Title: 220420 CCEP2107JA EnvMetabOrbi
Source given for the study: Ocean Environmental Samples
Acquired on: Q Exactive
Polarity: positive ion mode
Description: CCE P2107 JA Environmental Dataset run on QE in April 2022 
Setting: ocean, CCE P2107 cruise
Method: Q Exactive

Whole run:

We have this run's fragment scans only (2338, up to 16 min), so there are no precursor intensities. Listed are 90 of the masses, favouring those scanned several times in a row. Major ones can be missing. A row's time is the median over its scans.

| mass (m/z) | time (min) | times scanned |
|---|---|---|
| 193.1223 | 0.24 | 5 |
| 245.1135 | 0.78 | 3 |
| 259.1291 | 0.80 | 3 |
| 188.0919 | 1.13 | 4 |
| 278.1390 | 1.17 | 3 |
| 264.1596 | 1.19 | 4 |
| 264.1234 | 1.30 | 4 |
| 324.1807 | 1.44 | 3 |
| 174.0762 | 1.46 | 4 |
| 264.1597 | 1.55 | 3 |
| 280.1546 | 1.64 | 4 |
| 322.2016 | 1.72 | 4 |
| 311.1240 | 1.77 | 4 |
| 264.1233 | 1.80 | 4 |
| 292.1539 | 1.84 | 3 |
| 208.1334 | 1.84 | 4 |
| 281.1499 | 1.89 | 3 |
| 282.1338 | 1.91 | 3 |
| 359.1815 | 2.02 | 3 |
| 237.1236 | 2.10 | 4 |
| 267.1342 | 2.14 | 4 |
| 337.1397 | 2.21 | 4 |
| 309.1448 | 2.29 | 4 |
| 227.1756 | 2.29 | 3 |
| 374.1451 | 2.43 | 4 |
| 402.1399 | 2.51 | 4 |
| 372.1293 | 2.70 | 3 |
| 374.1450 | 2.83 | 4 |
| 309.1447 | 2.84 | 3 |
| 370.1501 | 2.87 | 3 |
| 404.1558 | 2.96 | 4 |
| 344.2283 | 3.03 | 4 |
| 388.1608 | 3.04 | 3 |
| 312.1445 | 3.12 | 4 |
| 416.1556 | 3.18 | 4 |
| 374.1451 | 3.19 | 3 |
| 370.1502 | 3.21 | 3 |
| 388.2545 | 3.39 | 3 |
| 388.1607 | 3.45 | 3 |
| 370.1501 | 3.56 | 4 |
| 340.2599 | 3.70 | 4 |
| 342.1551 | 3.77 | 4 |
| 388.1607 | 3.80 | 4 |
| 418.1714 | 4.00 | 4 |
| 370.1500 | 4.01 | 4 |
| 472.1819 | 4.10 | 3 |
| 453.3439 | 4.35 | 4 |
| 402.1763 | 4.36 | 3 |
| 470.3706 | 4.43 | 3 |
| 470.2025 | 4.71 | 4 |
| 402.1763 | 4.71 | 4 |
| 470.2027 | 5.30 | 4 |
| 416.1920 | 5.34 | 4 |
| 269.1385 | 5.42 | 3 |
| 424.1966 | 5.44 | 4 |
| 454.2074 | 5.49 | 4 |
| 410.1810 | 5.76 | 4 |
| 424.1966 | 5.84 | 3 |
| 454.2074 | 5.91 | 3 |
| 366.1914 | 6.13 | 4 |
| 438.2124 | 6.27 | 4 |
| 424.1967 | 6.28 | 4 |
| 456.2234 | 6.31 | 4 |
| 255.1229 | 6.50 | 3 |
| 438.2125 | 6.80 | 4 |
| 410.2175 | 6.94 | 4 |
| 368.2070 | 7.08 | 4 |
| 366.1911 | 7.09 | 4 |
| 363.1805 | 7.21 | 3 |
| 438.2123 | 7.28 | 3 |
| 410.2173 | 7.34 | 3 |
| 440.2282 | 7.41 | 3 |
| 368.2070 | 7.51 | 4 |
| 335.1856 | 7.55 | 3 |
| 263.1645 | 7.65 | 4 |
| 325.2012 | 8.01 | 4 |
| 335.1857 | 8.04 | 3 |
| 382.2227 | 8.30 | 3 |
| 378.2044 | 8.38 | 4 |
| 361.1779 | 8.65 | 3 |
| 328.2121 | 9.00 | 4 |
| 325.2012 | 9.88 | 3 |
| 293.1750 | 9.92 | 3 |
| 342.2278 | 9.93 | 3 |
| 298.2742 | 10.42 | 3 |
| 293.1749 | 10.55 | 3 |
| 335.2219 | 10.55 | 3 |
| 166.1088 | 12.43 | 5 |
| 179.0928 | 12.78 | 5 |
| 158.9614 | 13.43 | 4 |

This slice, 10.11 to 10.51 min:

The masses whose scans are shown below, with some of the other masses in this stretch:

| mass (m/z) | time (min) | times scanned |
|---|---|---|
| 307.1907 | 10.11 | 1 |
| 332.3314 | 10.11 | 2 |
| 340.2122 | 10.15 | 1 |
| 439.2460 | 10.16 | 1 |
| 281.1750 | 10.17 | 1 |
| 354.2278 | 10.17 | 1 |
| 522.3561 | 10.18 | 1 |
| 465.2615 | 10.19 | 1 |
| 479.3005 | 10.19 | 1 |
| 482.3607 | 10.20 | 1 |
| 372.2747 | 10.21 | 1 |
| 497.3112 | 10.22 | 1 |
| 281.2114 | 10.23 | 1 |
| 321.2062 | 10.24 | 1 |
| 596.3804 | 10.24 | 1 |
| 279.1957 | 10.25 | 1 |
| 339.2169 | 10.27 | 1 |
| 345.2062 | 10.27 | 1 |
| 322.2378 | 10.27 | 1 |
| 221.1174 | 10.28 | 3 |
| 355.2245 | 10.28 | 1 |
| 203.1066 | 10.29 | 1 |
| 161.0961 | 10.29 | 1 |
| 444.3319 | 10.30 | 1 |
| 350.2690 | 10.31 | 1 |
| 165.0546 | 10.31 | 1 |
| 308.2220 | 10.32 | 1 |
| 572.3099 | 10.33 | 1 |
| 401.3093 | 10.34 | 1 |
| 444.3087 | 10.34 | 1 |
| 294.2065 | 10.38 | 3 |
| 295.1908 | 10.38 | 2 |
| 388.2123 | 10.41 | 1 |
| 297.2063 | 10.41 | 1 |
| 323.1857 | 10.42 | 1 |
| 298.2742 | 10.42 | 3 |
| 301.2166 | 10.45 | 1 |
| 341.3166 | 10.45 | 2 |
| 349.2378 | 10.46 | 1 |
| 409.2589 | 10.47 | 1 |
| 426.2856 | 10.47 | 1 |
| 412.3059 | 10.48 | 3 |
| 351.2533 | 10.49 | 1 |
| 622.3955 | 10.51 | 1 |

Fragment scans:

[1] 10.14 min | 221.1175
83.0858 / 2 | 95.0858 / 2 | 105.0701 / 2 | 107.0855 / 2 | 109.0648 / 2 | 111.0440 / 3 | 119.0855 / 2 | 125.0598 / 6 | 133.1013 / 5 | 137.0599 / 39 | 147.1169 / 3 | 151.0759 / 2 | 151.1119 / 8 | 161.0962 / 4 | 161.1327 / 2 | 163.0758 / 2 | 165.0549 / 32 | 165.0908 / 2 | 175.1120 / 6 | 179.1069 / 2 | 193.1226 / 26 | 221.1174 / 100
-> The ion is C13H17O3+. Estimated probability 1.00.
Annotated peaks: 221.1174 precursor | 193.1226 C12H17O2+ loss of CO | 179.1069 C11H15O2+ loss of C2H2O | 175.1120 C12H15O+ loss of CH2O2 | 165.0908 C10H13O2+ loss of C3H4O | 165.0549 C9H9O3+ loss of C4H8 | 163.0758 C10H11O2+ loss of C3H6O | 161.0962 C11H13O+ loss of C2H4O2 | 151.1119 C10H15O+ loss of C3H2O2 | 151.0759 C9H11O2+ loss of C4H6O | 147.1169 C11H15+ loss of C2H2O3 | 137.0599 C8H9O2+ loss of C5H8O | 133.1013 C10H13+ loss of C3H4O3 | 125.0598 C7H9O2+ loss of C6H8O | 119.0855 C9H11+ loss of C4H6O3 | 111.0440 C6H7O2+ loss of C7H10O | 109.0648 C7H9O+ loss of C6H8O2 | 107.0855 C8H11+ loss of C5H6O3 | 105.0701 C8H9+ loss of C5H8O3 | 95.0858 C7H11+ loss of C6H6O3 | 83.0858 C6H11+ loss of C7H6O3

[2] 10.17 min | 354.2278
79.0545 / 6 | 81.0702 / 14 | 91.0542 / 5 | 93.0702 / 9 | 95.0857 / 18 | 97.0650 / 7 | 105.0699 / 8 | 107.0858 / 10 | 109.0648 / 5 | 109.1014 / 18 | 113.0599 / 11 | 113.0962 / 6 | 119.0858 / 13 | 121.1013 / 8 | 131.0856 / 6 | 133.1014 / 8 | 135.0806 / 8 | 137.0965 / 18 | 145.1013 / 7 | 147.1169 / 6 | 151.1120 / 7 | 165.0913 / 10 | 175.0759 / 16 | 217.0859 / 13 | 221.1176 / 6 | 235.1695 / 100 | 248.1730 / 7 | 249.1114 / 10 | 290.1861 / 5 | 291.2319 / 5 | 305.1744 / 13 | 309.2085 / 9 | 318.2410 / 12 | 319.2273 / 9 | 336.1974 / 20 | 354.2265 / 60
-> The ion is C19H32NO5+. Estimated probability 0.99.
Annotated peaks: 354.2265 precursor | 305.1744 C18H25O4+ | 235.1695 C15H23O2+ loss of C4H9NO3 | 221.1176 C13H17O3+ loss of C6H15NO2 | 175.0759 C11H11O2+ | 165.0913 C10H13O2+ loss of C9H19NO3 | 151.1120 C10H15O+ | 147.1169 C11H15+ | 145.1013 C11H13+ | 137.0965 C9H13O+ | 135.0806 C9H11O+ | 133.1014 C10H13+ | 131.0856 C10H11+ | 121.1013 C9H13+ | 119.0858 C9H11+ | 113.0962 C7H13O+ | 113.0599 C6H9O2+ | 109.1014 C8H13+ | 109.0648 C7H9O+ | 107.0858 C8H11+ | 105.0699 C8H9+ | 97.0650 C6H9O+ | 95.0857 C7H11+ | 93.0702 C7H9+ | 91.0542 C7H7+ | 81.0702 C6H9+ | 79.0545 C6H7+

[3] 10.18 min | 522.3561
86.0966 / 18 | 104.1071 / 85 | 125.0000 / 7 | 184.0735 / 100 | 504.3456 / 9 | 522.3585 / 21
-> Level 3: LPC 18:1 | C26H52NO7P | [M+H]+.
Annotated peaks: 522.3585 precursor | 504.3456 C26H51NO6P+ loss of H2O | 184.0735 C5H15NO4P+ | 125.0000 C2H6O4P+ | 104.1071 C5H14NO+ | 86.0966 C5H12N+

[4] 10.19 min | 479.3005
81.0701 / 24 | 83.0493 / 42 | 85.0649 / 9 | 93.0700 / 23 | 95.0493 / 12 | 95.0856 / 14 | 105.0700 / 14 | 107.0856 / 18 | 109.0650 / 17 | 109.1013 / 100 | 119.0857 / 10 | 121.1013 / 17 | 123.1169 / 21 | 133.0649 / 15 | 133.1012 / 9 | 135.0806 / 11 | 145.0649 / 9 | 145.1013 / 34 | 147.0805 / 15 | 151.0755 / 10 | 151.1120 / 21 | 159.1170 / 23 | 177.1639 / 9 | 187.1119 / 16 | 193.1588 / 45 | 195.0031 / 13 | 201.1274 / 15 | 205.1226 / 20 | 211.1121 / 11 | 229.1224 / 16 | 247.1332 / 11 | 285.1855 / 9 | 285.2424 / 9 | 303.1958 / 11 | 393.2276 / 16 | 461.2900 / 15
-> The ion is C27H43O7+. Estimated probability 1.00.
Annotated peaks: 461.2900 C27H41O6+ loss of H2O | 393.2276 C22H33O6+ loss of C5H10O | 303.1958 C19H27O3+ loss of C8H16O4 | 285.2424 C17H33O3+ loss of C10H10O4 | 285.1855 C19H25O2+ loss of C8H18O5 | 247.1332 C15H19O3+ | 229.1224 C15H17O2+ | 211.1121 C15H15O+ | 205.1226 C13H17O2+ | 201.1274 C14H17O+ | 193.1588 C13H21O+ | 187.1119 C13H15O+ | 177.1639 C13H21+ | 159.1170 C12H15+ | 151.1120 C10H15O+ | 151.0755 C9H11O2+ | 147.0805 C10H11O+ | 145.1013 C11H13+ | 145.0649 C10H9O+ | 135.0806 C9H11O+ | 133.1012 C10H13+ | 133.0649 C9H9O+ | 123.1169 C9H15+ | 121.1013 C9H13+ | 119.0857 C9H11+ | 109.1013 C8H13+ | 109.0650 C7H9O+ | 107.0856 C8H11+ | 105.0700 C8H9+ | 95.0856 C7H11+ | 95.0493 C6H7O+ | 93.0700 C7H9+ | 85.0649 C5H9O+ | 83.0493 C5H7O+ | 81.0701 C6H9+

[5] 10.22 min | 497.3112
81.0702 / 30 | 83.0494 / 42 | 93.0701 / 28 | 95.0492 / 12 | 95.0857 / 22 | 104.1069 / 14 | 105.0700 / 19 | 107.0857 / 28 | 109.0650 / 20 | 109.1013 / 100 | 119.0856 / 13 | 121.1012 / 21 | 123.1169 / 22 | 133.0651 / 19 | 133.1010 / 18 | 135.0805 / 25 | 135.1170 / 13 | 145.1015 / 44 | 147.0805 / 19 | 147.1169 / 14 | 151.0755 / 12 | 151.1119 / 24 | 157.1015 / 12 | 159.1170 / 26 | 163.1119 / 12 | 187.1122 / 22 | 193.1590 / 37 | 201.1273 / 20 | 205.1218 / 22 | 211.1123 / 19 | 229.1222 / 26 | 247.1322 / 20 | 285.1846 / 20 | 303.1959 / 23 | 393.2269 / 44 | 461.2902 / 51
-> The ion is C27H45O8+. Estimated probability 0.98.
Annotated peaks: 461.2902 C27H41O6+ loss of 2 H2O | 393.2269 C22H33O6+ loss of C5H12O2 | 303.1959 C19H27O3+ loss of C8H18O5 | 247.1322 C15H19O3+ | 229.1222 C15H17O2+ | 211.1123 C15H15O+ | 205.1218 C13H17O2+ | 201.1273 C14H17O+ | 193.1590 C13H21O+ | 187.1122 C13H15O+ | 163.1119 C11H15O+ | 159.1170 C12H15+ | 157.1015 C12H13+ | 151.1119 C10H15O+ | 151.0755 C9H11O2+ | 147.1169 C11H15+ | 147.0805 C10H11O+ | 145.1015 C11H13+ | 135.1170 C10H15+ | 135.0805 C9H11O+ | 133.1010 C10H13+ | 133.0651 C9H9O+ | 123.1169 C9H15+ | 121.1012 C9H13+ | 119.0856 C9H11+ | 109.1013 C8H13+ | 109.0650 C7H9O+ | 107.0857 C8H11+ | 105.0700 C8H9+ | 95.0857 C7H11+ | 95.0492 C6H7O+ | 93.0701 C7H9+ | 83.0494 C5H7O+ | 81.0702 C6H9+

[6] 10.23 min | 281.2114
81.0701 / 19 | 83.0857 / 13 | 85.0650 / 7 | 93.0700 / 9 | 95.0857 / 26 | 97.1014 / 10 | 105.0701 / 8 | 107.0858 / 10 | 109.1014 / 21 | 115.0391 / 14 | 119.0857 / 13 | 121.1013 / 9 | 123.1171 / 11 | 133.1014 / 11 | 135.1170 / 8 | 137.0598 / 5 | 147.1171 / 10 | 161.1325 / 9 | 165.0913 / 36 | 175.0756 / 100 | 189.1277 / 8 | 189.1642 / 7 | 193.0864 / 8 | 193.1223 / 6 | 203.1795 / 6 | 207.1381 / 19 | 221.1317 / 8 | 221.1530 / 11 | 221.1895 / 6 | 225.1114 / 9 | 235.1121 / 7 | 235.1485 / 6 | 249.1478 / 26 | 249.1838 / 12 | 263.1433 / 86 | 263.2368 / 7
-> The ion is C17H29O3+.

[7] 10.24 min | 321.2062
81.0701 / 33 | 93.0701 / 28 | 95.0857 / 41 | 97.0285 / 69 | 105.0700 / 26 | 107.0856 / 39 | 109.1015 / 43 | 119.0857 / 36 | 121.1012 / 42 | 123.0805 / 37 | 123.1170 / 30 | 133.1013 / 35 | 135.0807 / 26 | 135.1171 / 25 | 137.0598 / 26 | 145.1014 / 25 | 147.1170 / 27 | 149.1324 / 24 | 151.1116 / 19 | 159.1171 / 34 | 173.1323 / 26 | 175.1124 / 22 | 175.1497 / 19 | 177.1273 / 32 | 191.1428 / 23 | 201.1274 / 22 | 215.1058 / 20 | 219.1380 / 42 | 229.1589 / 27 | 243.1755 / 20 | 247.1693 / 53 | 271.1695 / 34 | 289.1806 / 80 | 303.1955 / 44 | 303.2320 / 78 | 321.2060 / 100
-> The ion is C19H29O4+. Estimated probability 1.00.
Annotated peaks: 321.2060 precursor | 303.1955 C19H27O3+ loss of H2O | 289.1806 C18H25O3+ loss of CH4O | 271.1695 C18H23O2+ | 247.1693 C16H23O2+ loss of C3H6O2 | 243.1755 C17H23O+ loss of C2H6O3 | 229.1589 C16H21O+ loss of C3H8O3 | 219.1380 C14H19O2+ loss of C5H10O2 | 201.1274 C14H17O+ loss of C5H12O3 | 191.1428 C13H19O+ loss of C6H10O3 | 177.1273 C12H17O+ loss of C7H12O3 | 175.1124 C12H15O+ loss of C7H14O3 | 173.1323 C13H17+ loss of C6H12O4 | 159.1171 C12H15+ loss of C7H14O4 | 151.1116 C10H15O+ loss of C9H14O3 | 149.1324 C11H17+ loss of C8H12O4 | 147.1170 C11H15+ loss of C8H14O4 | 145.1014 C11H13+ loss of C8H16O4 | 137.0598 C8H9O2+ loss of C11H20O2 | 135.1171 C10H15+ loss of C9H14O4 | 135.0807 C9H11O+ loss of C10H18O3 | 133.1013 C10H13+ loss of C9H16O4 | 123.1170 C9H15+ loss of C10H14O4 | 123.0805 C8H11O+ loss of C11H18O3 | 121.1012 C9H13+ | 119.0857 C9H11+ | 109.1015 C8H13+ | 107.0856 C8H11+ | 105.0700 C8H9+ | 97.0285 C5H5O2+ | 95.0857 C7H11+ | 93.0701 C7H9+ | 81.0701 C6H9+

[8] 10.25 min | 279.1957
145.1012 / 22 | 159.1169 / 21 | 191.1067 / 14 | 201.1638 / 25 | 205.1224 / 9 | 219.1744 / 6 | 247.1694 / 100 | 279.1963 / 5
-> The ion is C17H27O3+. Estimated probability 1.00.
Annotated peaks: 279.1963 precursor | 247.1694 C16H23O2+ loss of CH4O | 219.1744 C15H23O+ loss of C2H4O2 | 205.1224 C13H17O2+ loss of C4H10O | 201.1638 C15H21+ loss of C2H6O3 | 191.1067 C12H15O2+ loss of C5H12O | 159.1169 C12H15+ loss of C5H12O3 | 145.1012 C11H13+ loss of C6H14O3

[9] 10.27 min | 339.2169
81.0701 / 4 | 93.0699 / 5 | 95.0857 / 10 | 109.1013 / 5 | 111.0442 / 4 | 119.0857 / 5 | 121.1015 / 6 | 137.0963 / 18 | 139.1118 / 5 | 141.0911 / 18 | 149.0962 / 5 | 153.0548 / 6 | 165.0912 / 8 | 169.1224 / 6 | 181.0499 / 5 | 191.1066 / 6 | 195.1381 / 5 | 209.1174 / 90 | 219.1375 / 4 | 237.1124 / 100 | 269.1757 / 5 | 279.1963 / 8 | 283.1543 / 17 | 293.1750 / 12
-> The ion is C19H31O5+. Estimated probability 0.98.
Annotated peaks: 293.1750 C17H25O4+ loss of C2H6O | 283.1543 C15H23O5+ loss of C4H8 | 279.1963 C17H27O3+ loss of C2H4O2 | 269.1757 C15H25O4+ loss of C4H6O | 237.1124 C13H17O4+ loss of C6H14O | 219.1375 C14H19O2+ loss of C5H12O3 | 209.1174 C12H17O3+ loss of C7H14O2 | 195.1381 C12H19O2+ loss of C7H12O3 | 191.1066 C12H15O2+ loss of C7H16O3 | 181.0499 C9H9O4+ loss of C10H22O | 169.1224 C10H17O2+ loss of C9H14O3 | 165.0912 C10H13O2+ loss of C9H18O3 | 153.0548 C8H9O3+ loss of C11H22O2 | 149.0962 C10H13O+ loss of C9H18O4 | 141.0911 C8H13O2+ loss of C11H18O3 | 139.1118 C9H15O+ | 137.0963 C9H13O+ | 121.1015 C9H13+ | 119.0857 C9H11+ | 111.0442 C6H7O2+ | 109.1013 C8H13+ | 95.0857 C7H11+ | 93.0699 C7H9+ | 81.0701 C6H9+

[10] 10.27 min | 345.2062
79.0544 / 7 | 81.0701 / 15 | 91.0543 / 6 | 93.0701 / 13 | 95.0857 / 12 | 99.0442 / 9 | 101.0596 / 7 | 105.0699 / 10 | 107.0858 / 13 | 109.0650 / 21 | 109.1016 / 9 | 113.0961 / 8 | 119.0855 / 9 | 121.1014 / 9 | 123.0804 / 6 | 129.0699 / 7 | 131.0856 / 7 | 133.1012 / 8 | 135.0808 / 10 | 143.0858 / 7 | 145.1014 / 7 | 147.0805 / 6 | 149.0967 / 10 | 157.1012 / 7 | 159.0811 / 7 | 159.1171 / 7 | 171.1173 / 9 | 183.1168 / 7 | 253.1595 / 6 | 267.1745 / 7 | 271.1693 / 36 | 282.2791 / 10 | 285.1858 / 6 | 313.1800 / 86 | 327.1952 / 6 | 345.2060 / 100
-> The ion is C21H29O4+. Estimated probability 1.00.
Annotated peaks: 345.2060 precursor | 327.1952 C21H27O3+ loss of H2O | 313.1800 C20H25O3+ loss of CH4O | 285.1858 C19H25O2+ loss of C2H4O2 | 271.1693 C18H23O2+ loss of C3H6O2 | 267.1745 C19H23O+ loss of C2H6O3 | 253.1595 C18H21O+ loss of C3H8O3 | 183.1168 C14H15+ loss of C7H14O4 | 171.1173 C13H15+ loss of C8H14O4 | 159.1171 C12H15+ loss of C9H14O4 | 159.0811 C11H11O+ loss of C10H18O3 | 157.1012 C12H13+ loss of C9H16O4 | 149.0967 C10H13O+ loss of C11H16O3 | 147.0805 C10H11O+ loss of C11H18O3 | 145.1014 C11H13+ | 143.0858 C11H11+ | 135.0808 C9H11O+ | 133.1012 C10H13+ | 131.0856 C10H11+ | 129.0699 C10H9+ | 123.0804 C8H11O+ | 121.1014 C9H13+ | 119.0855 C9H11+ | 113.0961 C7H13O+ | 109.1016 C8H13+ | 109.0650 C7H9O+ | 107.0858 C8H11+ | 105.0699 C8H9+ | 101.0596 C5H9O2+ | 99.0442 C5H7O2+ | 95.0857 C7H11+ | 93.0701 C7H9+ | 91.0543 C7H7+ | 81.0701 C6H9+ | 79.0544 C6H7+

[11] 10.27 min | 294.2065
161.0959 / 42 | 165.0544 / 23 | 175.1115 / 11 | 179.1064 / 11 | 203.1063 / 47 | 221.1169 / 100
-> The ion is C17H28NO3+. Estimated probability 1.00. Class: Benzene and substituted derivatives.
Annotated peaks: 221.1169 C13H17O3+ loss of C4H11N | 179.1064 C11H15O2+ loss of C6H13NO | 175.1115 C12H15O+ loss of C5H13NO2 | 165.0544 C9H9O3+ loss of C8H19N | 161.0959 C11H13O+ loss of C6H15NO2

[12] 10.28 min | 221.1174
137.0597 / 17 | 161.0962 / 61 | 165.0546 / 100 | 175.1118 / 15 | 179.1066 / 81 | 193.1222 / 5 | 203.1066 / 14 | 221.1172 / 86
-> The ion is C13H17O3+. Estimated probability 1.00.
Annotated peaks: 221.1172 precursor | 203.1066 C13H15O2+ loss of H2O | 193.1222 C12H17O2+ loss of CO | 179.1066 C11H15O2+ loss of C2H2O | 175.1118 C12H15O+ loss of CH2O2 | 165.0546 C9H9O3+ loss of C4H8 | 161.0962 C11H13O+ loss of C2H4O2 | 137.0597 C8H9O2+ loss of C5H8O

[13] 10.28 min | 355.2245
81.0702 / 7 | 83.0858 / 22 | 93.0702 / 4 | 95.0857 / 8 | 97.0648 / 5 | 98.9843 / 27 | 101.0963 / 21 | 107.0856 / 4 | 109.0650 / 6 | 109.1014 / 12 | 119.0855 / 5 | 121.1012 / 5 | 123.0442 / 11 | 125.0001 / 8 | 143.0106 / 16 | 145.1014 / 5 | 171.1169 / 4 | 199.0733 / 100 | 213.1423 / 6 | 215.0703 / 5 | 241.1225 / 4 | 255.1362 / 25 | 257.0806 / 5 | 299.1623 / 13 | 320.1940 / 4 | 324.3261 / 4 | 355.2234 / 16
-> Ion C16H36O6P+, likely [M+H]+ of C16H35O6P; structure open. Estimated probability 0.95. Class: Organic phosphoric acids and derivatives.
Structure candidates for C16H35O6P [M+H]+, most likely first: CCCCOCCOP(=O)(OCCCC)OCCOCCCC (in silico) (0.22) | not listed (0.78)
Annotated peaks: 355.2234 precursor | 299.1623 C12H28O6P+ loss of C4H8 | 255.1362 C10H24O5P+ loss of C6H12O | 199.0733 C6H16O5P+ loss of C10H20O | 171.1169 C13H15+ | 145.1014 C11H13+ | 143.0106 C2H8O5P+ | 125.0001 C2H6O4P+ | 123.0442 C7H7O2+ | 121.1012 C9H13+ | 119.0855 C9H11+ | 109.1014 C8H13+ | 109.0650 C7H9O+ | 107.0856 C8H11+ | 101.0963 C6H13O+ | 98.9843 H4O4P+ | 97.0648 C6H9O+ | 95.0857 C7H11+ | 93.0702 C7H9+ | 83.0858 C6H11+ | 81.0702 C6H9+

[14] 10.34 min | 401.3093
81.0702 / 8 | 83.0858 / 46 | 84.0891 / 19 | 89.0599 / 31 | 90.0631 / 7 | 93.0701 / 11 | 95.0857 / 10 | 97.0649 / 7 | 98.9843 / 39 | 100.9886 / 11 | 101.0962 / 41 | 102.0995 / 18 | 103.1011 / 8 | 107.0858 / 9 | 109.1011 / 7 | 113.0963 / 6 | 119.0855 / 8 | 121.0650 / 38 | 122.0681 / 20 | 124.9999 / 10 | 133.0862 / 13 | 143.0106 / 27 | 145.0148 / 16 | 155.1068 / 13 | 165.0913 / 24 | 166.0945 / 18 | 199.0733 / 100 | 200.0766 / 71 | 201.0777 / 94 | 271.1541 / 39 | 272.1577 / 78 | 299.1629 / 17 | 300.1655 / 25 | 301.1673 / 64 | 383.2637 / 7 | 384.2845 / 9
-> Low-mass fragments fit 165.0913 C10H13O2+, 155.1068 C9H15O2+, 133.0862 C6H13O3+, 121.0650 C8H9O+, 119.0855 C9H11+, 113.0963 C7H13O+, 109.1011 C8H13+, 107.0858 C8H11+, 101.0962 C6H13O+, 97.0649 C6H9O+, 95.0857 C7H11+, 93.0701 C7H9+, 89.0599 C4H9O2+, 83.0858 C6H11+, 81.0702 C6H9+. No formula scored well. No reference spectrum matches.

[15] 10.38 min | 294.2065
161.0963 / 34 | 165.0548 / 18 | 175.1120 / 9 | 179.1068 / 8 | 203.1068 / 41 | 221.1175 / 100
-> The ion is C17H28NO3+. Estimated probability 1.00. Class: Benzene and substituted derivatives.
Annotated peaks: 221.1175 C13H17O3+ loss of C4H11N | 179.1068 C11H15O2+ loss of C6H13NO | 175.1120 C12H15O+ loss of C5H13NO2 | 165.0548 C9H9O3+ loss of C8H19N | 161.0963 C11H13O+ loss of C6H15NO2

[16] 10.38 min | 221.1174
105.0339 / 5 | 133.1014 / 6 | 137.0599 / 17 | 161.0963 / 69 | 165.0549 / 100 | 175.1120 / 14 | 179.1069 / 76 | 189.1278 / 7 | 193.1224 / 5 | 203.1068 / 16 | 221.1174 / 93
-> The ion is C13H17O3+. Estimated probability 1.00.
Annotated peaks: 221.1174 precursor | 203.1068 C13H15O2+ loss of H2O | 193.1224 C12H17O2+ loss of CO | 179.1069 C11H15O2+ loss of C2H2O | 175.1120 C12H15O+ loss of CH2O2 | 165.0549 C9H9O3+ loss of C4H8 | 161.0963 C11H13O+ loss of C2H4O2 | 137.0599 C8H9O2+ loss of C5H8O | 133.1014 C10H13+ loss of C3H4O3 | 105.0339 C7H5O+ loss of C6H12O2

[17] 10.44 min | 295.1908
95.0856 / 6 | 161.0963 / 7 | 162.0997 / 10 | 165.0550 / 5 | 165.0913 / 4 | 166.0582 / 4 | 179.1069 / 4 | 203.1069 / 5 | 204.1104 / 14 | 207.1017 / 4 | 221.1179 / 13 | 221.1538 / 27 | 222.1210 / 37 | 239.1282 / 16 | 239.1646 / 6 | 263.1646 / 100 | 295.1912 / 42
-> Ion C17H27O4+, likely [M+H]+ of C17H26O4; structure open. Estimated probability 0.92.
Annotated peaks: 295.1912 precursor | 263.1646 C16H23O3+ loss of CH4O | 239.1646 C14H23O3+ loss of C3H4O | 239.1282 C13H19O4+ loss of C4H8 | 221.1538 C14H21O2+ loss of C3H6O2 | 221.1179 C13H17O3+ loss of C4H10O | 207.1017 C12H15O3+ loss of C5H12O | 179.1069 C11H15O2+ loss of C6H12O2 | 165.0913 C10H13O2+ loss of C7H14O2 | 165.0550 C9H9O3+ loss of C8H18O | 161.0963 C11H13O+ loss of C6H14O3 | 95.0856 C7H11+

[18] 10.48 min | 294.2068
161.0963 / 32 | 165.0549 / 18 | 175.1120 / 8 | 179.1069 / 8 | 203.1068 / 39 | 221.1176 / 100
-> The ion is C17H28NO3+. Estimated probability 1.00. Class: Benzene and substituted derivatives.
Annotated peaks: 221.1176 C13H17O3+ loss of C4H11N | 179.1069 C11H15O2+ loss of C6H13NO | 175.1120 C12H15O+ loss of C5H13NO2 | 165.0549 C9H9O3+ loss of C8H19N | 161.0963 C11H13O+ loss of C6H15NO2

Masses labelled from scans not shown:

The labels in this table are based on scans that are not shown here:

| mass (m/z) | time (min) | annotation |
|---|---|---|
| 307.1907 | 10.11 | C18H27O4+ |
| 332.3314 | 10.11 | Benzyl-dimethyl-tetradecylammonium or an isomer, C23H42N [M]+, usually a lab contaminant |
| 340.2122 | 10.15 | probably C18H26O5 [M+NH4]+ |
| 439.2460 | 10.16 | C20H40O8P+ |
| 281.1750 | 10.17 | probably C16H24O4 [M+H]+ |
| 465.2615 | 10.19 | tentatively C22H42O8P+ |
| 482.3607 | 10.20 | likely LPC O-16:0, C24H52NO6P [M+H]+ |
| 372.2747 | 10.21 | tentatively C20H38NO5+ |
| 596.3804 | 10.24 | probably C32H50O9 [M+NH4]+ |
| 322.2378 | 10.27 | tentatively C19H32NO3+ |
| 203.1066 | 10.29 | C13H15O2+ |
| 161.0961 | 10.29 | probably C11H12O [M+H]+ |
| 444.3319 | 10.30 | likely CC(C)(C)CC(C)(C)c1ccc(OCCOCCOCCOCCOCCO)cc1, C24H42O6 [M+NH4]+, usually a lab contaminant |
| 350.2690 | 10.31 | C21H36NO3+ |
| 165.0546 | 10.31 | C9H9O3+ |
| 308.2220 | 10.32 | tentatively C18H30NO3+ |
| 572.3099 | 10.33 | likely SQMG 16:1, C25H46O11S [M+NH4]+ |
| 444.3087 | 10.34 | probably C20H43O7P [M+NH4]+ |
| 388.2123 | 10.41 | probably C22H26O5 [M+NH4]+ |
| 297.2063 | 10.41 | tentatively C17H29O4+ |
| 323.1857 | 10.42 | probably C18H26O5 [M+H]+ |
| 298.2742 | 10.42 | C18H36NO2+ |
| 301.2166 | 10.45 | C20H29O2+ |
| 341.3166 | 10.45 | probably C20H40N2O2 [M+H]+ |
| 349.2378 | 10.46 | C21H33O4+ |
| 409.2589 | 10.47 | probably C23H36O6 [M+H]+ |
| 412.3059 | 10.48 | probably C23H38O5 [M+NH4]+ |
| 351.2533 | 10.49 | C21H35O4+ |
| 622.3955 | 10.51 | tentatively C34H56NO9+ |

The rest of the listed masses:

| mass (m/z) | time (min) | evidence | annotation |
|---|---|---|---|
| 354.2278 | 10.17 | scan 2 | C19H32NO5+ |
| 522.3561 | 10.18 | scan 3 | LPC 18:1, C26H52NO7P [M+H]+ |
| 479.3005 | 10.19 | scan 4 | C27H43O7+ |
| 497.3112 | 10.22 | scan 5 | C27H45O8+ |
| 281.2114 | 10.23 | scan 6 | probably C17H29O3+ |
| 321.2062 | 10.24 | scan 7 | C19H29O4+ |
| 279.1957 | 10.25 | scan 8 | C17H27O3+ |
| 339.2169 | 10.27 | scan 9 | C19H31O5+ |
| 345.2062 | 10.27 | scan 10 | C21H29O4+ |
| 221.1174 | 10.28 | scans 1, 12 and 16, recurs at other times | C13H17O3+ (perhaps background, or a peak's tail) |
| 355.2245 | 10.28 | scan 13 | probably C16H35O6P [M+H]+ |
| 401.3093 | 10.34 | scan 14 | unassigned |
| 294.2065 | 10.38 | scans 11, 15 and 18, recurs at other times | C17H28NO3+ (perhaps background, or a peak's tail) |
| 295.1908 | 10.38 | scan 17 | probably C17H26O4 [M+H]+ |
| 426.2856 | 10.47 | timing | probably [M+NH4]+ of the molecule that gives 409.2589 (C23H36O6) |

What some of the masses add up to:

- At 10.47 min, 2 masses probably come from one molecule, C23H36O6: 409.2589 [M+H]+ and 426.2856 [M+NH4]+.